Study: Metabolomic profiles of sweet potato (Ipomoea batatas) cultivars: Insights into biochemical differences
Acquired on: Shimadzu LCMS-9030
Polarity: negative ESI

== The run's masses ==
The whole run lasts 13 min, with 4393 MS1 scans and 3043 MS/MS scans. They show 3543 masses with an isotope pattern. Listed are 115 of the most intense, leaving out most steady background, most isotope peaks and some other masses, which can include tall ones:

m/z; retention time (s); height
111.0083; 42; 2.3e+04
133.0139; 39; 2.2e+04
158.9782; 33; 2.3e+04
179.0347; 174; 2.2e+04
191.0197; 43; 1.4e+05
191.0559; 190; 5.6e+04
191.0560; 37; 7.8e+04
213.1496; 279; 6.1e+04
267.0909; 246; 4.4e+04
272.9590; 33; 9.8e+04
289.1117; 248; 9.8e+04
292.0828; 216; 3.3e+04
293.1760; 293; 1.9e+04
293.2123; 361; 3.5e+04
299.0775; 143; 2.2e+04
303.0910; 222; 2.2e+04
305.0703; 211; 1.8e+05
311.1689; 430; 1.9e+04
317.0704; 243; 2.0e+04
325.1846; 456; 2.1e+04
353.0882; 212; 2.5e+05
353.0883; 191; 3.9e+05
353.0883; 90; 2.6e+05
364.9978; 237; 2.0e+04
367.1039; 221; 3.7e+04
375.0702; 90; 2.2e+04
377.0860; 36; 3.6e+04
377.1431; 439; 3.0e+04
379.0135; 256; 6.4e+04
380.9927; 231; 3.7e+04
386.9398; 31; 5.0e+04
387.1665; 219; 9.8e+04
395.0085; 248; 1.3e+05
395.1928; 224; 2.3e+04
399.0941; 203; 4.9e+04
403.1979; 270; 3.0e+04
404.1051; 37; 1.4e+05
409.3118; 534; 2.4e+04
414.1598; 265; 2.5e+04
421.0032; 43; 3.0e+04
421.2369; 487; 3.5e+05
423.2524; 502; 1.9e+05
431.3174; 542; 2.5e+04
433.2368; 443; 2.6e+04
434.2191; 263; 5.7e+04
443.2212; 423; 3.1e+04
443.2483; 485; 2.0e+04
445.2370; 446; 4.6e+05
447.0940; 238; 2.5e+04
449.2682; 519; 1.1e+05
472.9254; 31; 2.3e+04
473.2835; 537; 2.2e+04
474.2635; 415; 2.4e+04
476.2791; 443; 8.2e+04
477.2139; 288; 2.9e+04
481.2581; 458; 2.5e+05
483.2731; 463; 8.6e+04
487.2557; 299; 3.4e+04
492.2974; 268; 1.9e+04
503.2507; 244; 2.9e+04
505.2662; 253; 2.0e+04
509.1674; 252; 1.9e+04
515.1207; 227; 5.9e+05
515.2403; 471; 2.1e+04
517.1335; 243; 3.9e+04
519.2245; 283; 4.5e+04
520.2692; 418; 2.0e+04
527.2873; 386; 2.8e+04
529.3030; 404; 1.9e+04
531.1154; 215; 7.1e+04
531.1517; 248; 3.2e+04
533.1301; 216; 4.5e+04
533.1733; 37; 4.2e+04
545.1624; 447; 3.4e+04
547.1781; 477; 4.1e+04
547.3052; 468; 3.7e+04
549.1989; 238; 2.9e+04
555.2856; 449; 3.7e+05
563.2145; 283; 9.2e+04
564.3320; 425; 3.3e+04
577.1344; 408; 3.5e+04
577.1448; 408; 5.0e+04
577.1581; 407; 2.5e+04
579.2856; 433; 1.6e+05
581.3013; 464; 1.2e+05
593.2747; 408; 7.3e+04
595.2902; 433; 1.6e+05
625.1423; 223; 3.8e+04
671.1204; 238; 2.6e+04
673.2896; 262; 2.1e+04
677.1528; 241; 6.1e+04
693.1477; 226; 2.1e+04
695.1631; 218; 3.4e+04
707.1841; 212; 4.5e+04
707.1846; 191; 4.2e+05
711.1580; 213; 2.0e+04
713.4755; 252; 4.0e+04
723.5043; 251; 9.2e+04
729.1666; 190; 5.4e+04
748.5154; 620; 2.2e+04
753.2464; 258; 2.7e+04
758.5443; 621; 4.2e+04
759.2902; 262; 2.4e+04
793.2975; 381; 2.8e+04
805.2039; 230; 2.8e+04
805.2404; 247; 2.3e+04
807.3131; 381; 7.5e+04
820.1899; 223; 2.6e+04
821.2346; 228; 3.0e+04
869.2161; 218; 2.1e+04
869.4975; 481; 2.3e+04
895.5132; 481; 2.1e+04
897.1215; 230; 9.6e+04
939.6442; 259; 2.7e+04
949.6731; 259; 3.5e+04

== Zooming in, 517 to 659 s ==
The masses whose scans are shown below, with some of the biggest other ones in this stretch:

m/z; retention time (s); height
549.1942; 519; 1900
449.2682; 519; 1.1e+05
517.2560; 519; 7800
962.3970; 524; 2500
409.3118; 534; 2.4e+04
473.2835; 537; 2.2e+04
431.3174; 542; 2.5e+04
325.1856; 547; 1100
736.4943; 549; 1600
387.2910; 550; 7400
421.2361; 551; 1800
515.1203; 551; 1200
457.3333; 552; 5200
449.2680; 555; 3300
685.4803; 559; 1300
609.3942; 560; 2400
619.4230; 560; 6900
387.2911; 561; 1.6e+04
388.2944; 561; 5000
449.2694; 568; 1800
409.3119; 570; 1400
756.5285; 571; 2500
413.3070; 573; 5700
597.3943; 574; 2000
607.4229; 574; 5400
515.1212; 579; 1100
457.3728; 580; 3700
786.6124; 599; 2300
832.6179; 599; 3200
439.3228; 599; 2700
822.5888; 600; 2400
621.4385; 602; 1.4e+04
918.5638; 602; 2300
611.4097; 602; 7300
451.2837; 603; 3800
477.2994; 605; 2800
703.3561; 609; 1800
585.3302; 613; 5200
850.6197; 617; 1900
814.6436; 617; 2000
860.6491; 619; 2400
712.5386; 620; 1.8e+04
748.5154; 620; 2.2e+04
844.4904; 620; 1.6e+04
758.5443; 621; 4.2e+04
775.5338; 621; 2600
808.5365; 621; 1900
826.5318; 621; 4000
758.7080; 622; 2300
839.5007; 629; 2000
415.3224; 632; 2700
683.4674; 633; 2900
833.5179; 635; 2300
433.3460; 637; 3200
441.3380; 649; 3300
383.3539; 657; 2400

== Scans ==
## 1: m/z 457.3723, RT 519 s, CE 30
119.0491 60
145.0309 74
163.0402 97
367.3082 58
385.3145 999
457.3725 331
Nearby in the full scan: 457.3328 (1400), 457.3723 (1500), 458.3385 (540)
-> Ranked ion formulas (unconfirmed): C27H53O3S-, score 0.16. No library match.

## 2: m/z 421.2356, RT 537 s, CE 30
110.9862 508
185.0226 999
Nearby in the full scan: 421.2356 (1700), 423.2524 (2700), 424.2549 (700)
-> Likely formula C20H39O7P ([M-H]-, ion C20H38O7P-). (p = 0.83). Likely class: Glycerophospholipids.
Possible structures for C20H39O7P [M-H]- (probability):
  CCCCCCC=CCCCCCCCC(=O)OCC(O)COP(=O)(O)OC (in silico): 0.14
  none of these: 0.86
Annotated peaks:
  185.0226 C4H10O6P-

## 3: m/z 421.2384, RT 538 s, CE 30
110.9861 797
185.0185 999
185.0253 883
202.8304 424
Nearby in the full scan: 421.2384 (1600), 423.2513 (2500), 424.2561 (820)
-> Tentative composition C20H38O7P-. A better scan would help confirm this.

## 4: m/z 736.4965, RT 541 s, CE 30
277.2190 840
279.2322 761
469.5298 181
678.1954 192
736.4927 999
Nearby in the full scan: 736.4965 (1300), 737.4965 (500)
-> Tentative composition C41H71NO8P-. A better scan would help confirm this.

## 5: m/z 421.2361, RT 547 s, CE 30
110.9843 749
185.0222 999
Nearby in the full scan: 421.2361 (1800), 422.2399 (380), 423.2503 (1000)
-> Likely formula C20H39O7P ([M-H]-, ion C20H38O7P-). (p = 0.83). Likely class: Glycerophospholipids.
Possible structures for C20H39O7P [M-H]- (probability):
  CCCCCCC=CCCCCCCCC(=O)OCC(O)COP(=O)(O)OC (in silico): 0.14
  none of these: 0.86
Annotated peaks:
  185.0222 C4H10O6P-
  110.9843 CH4O4P-

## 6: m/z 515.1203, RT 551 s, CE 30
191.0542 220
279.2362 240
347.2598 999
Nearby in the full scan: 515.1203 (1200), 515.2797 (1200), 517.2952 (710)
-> Ion formula C25H23O12-; adduct and structure open. A better scan would help confirm this. Much of the strong signal is not assigned to this ion. The spectrum may be mixed.

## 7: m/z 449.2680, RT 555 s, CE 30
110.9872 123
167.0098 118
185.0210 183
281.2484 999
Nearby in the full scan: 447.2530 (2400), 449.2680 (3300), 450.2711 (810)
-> Likely formula C22H43O7P ([M-H]-, ion C22H42O7P-). (p = 0.99). Likely class: Glycerophospholipids.
Possible structures for C22H43O7P [M-H]- (probability):
  CCCCCCCCC=CCCCCCCCC(=O)OCC(O)COP(=O)(O)OC: 0.47
  CCCCCCCCC=CCCCCCCCC(=O)OC(CO)COP(=O)(O)OC: 0.17
  (2-methoxy-3-phosphonooxypropyl) (Z)-octadec-9-enoate, CCCCCCCCC=CCCCCCCCC(=O)OCC(COP(=O)(O)O)OC: 0.04
  none of these: 0.32
Annotated peaks:
  281.2484 C18H33O2-
  185.0210 C4H10O6P-

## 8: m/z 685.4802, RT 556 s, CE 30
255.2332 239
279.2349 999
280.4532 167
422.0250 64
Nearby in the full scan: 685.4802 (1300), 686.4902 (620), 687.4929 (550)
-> Ion formula C38H70O8P-; adduct and structure open. A better scan would help confirm this.

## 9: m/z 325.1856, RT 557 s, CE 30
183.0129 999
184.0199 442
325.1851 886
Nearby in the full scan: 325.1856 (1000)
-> Ion formula C18H29O3S-; adduct and structure open. A better scan would help confirm this.

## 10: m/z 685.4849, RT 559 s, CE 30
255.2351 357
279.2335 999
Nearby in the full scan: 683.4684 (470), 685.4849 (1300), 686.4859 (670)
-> Likely formula C38H71O8P ([M-H]-, ion C38H70O8P-). (p = 0.98). Likely class: Glycerophospholipids.
Annotated peaks:
  279.2335 C18H31O2-

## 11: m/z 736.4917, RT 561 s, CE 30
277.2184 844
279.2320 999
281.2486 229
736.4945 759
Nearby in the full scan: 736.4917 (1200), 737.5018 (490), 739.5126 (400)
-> Likely formula C41H72NO8P ([M-H]-, ion C41H71NO8P-). (p = 0.99). Likely class: Glycerophospholipids.
Annotated peaks:
  736.4945 C41H71NO8P- (precursor)
  281.2486 C18H33O2-
  279.2320 C18H31O2-

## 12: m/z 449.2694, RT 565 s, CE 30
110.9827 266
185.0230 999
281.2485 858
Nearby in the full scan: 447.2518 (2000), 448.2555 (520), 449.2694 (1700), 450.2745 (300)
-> Tentative composition C22H42O7P-. A better scan would help confirm this.

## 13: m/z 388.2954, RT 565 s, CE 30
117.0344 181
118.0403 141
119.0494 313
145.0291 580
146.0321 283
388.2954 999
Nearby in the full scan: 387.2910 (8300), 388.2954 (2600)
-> [M-H]- of C25H40O3; a weak lead is Hexadecyl 3-(4-hydroxyphenyl)prop-2-enoate, CCCCCCCCCCCCCCCCOC(=O)C=Cc1ccc(O)cc1 or something close to it. What was isolated is the M+1 isotope of that ion. (p = 0.59)

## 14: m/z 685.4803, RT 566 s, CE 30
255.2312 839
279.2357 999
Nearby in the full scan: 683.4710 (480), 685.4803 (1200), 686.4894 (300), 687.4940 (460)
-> Ion formula C38H70O8P-; adduct and structure open. A better scan would help confirm this.

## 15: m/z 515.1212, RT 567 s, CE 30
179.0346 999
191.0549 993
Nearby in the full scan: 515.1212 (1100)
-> Isochlorogenic acid A, O=C(C=Cc1ccc(O)c(O)c1)OC1CC(O)(C(=O)O)CC(OC(=O)C=Cc2ccc(O)c(O)c2)C1O or a close isomer (C25H24O12, [M-H]-). (p = 0.94).
Possible structures for C25H24O12 [M-H]- (probability):
  Isochlorogenic acid A, O=C(C=Cc1ccc(O)c(O)c1)OC1CC(O)(C(=O)O)CC(OC(=O)C=Cc2ccc(O)c(O)c2)C1O: 0.32
  Cynarin, O=C(C=Cc1ccc(O)c(O)c1)OC1CC(OC(=O)C=Cc2ccc(O)c(O)c2)(C(=O)O)CC(O)C1O: 0.25
  3,4-di-O-caffeoylquinic acid, O=C(C=Cc1ccc(O)c(O)c1)OC1CC(O)(C(=O)O)CC(O)C1OC(=O)C=Cc1ccc(O)c(O)c1: 0.19
  O=C(C=Cc1ccc(O)c(O)c1)OC1CC(OC(=O)C=Cc2ccc(O)c(O)c2)C(O)C(O)(C(=O)O)C1: 0.05
  1,4-Dicaffeoylquinic acid, O=C(C=Cc1ccc(O)c(O)c1)OC1C(O)CC(OC(=O)C=Cc2ccc(O)c(O)c2)(C(=O)O)CC1O: 0.05
  none of these: 0.14
Annotated peaks:
  191.0549 C7H11O6-
  179.0346 C9H7O4-

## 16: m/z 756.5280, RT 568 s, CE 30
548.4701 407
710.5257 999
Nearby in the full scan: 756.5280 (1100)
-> Tentative composition C41H74NO11-. A better scan would help confirm this.

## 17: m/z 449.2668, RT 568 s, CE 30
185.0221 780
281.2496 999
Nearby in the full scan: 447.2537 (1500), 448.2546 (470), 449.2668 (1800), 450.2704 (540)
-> Ion formula C22H42O7P-; adduct and structure open. A better scan would help confirm this.

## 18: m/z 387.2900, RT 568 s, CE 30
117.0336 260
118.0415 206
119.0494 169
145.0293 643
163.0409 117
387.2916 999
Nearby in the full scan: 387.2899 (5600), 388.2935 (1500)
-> Likely Hexadecyl 3-(4-hydroxyphenyl)prop-2-enoate, CCCCCCCCCCCCCCCCOC(=O)C=Cc1ccc(O)cc1 or a close isomer (C25H40O3, [M-H]-). (p = 0.73).
Annotated peaks:
  387.2916 C25H39O3- (precursor)
  145.0293 C9H5O2-
  119.0494 C8H7O-
  118.0415 C8H6O-•
  117.0336 C8H5O-

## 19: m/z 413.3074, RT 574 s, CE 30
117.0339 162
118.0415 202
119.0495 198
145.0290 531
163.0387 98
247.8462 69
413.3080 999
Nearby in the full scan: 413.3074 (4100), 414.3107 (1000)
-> [M-H]- of C27H42O3; a weak lead is [(Z)-octadec-9-enyl] (E)-3-(4-hydroxyphenyl)prop-2-enoate, CCCCCCCCC=CCCCCCCCCOC(=O)C=Cc1ccc(O)cc1 or something close to it. (p = 0.63).
Annotated peaks:
  413.3080 C27H41O3- (precursor)
  145.0290 C9H5O2-
  119.0495 C8H7O-
  118.0415 C8H6O-•
  117.0339 C8H5O-

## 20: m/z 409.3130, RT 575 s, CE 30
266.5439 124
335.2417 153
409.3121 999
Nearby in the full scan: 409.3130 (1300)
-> Ion formula C28H41O2-; adduct and structure open. A better scan would help confirm this.

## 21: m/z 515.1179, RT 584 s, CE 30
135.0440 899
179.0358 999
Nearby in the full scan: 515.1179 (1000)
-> Ion formula C25H23O12-; adduct and structure open. A better scan would help confirm this.

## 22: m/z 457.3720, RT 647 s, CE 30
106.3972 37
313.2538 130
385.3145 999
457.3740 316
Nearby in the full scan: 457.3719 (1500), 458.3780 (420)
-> Tentative composition C30H49O3-. A better scan would help confirm this.

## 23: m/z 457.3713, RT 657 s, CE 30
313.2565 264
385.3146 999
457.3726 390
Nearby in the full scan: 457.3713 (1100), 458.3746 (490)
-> Tentative composition C30H49O3-. A better scan would help confirm this.

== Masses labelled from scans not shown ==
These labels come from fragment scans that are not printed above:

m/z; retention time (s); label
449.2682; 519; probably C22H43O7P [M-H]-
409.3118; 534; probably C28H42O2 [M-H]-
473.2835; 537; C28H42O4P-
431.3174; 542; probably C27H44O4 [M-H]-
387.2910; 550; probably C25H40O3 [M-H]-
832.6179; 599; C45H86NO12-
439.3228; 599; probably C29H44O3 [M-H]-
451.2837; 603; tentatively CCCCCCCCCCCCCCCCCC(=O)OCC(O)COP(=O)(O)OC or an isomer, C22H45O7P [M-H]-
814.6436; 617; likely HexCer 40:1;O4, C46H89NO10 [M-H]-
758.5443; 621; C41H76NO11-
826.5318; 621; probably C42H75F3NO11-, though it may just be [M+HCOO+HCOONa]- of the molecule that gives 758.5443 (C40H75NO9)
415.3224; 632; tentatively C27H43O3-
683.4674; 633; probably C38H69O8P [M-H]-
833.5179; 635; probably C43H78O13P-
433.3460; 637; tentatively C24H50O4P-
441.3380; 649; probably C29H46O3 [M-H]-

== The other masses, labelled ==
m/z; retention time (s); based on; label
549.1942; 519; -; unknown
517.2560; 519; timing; probably [M-H+HCOONa]- of the molecule that gives 449.2682 (C22H43O7P)
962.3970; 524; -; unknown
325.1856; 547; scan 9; probably C18H29O3S-
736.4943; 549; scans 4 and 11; probably C41H72NO8P [M-H]-
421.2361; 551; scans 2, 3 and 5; probably C20H39O7P [M-H]-
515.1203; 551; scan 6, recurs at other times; probably C25H23O12- (the spectrum may be mixed) (perhaps background, or a peak's tail)
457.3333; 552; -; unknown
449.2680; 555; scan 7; probably C22H43O7P [M-H]-
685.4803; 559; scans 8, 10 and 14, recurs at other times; probably C38H71O8P [M-H]- (perhaps background, or a peak's tail)
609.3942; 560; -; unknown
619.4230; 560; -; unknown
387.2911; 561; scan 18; likely Hexadecyl 3-(4-hydroxyphenyl)prop-2-enoate or an isomer, C25H40O3 [M-H]-
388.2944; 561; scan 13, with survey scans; probably an isotope peak of 387.2911
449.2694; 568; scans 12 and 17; tentatively C22H42O7P-
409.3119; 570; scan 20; probably C28H41O2-
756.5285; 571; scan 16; tentatively C41H74NO11-
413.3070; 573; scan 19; tentatively [(Z)-octadec-9-enyl] (E)-3-(4-hydroxyphenyl)prop-2-enoate or an isomer, C27H42O3 [M-H]-
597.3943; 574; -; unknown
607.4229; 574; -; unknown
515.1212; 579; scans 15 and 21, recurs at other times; Isochlorogenic acid A or an isomer, C25H24O12 [M-H]- (perhaps background, or a peak's tail)
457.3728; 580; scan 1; unknown
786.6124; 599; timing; probably [M-H]- of the molecule that gives 832.6179 (C44H85NO10)
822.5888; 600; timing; probably [M+Cl]- of the molecule that gives 832.6179 (C44H85NO10)
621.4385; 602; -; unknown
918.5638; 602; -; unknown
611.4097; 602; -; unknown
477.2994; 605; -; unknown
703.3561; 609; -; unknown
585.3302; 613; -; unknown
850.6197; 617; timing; probably [M+Cl]- of the molecule that gives 814.6436 (likely HexCer 40:1;O4)
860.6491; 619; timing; probably [M+HCOO]- of the molecule that gives 814.6436 (likely HexCer 40:1;O4)
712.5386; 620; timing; probably [M-H]- of the molecule that gives 758.5443 (C40H75NO9)
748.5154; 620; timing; probably [M+Cl]- of the molecule that gives 758.5443 (C40H75NO9)
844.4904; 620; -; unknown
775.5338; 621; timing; probably [M+NO3]- of the molecule that gives 758.5443 (C40H75NO9)
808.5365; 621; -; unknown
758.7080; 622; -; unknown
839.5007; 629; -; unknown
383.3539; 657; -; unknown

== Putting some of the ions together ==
- At 519 s, 2 masses probably come from one molecule, C22H43O7P: 449.2682 [M-H]- and 517.2560 [M-H+HCOONa]-.
- At 599 s, 3 masses probably come from one molecule, C44H85NO10: 832.6179 [M+HCOO]-, 786.6124 [M-H]- and 822.5888 [M+Cl]-.
- At 617 s, 3 masses probably come from one molecule, likely HexCer 40:1;O4 (C46H89NO10): 814.6436 [M-H]-, 860.6491 [M+HCOO]- and 850.6197 [M+Cl]-.
- At 621 s, 4 masses probably come from one molecule, C40H75NO9: 758.5443 [M+HCOO]-, 712.5386 [M-H]-, 748.5154 [M+Cl]- and 775.5338 [M+NO3]-.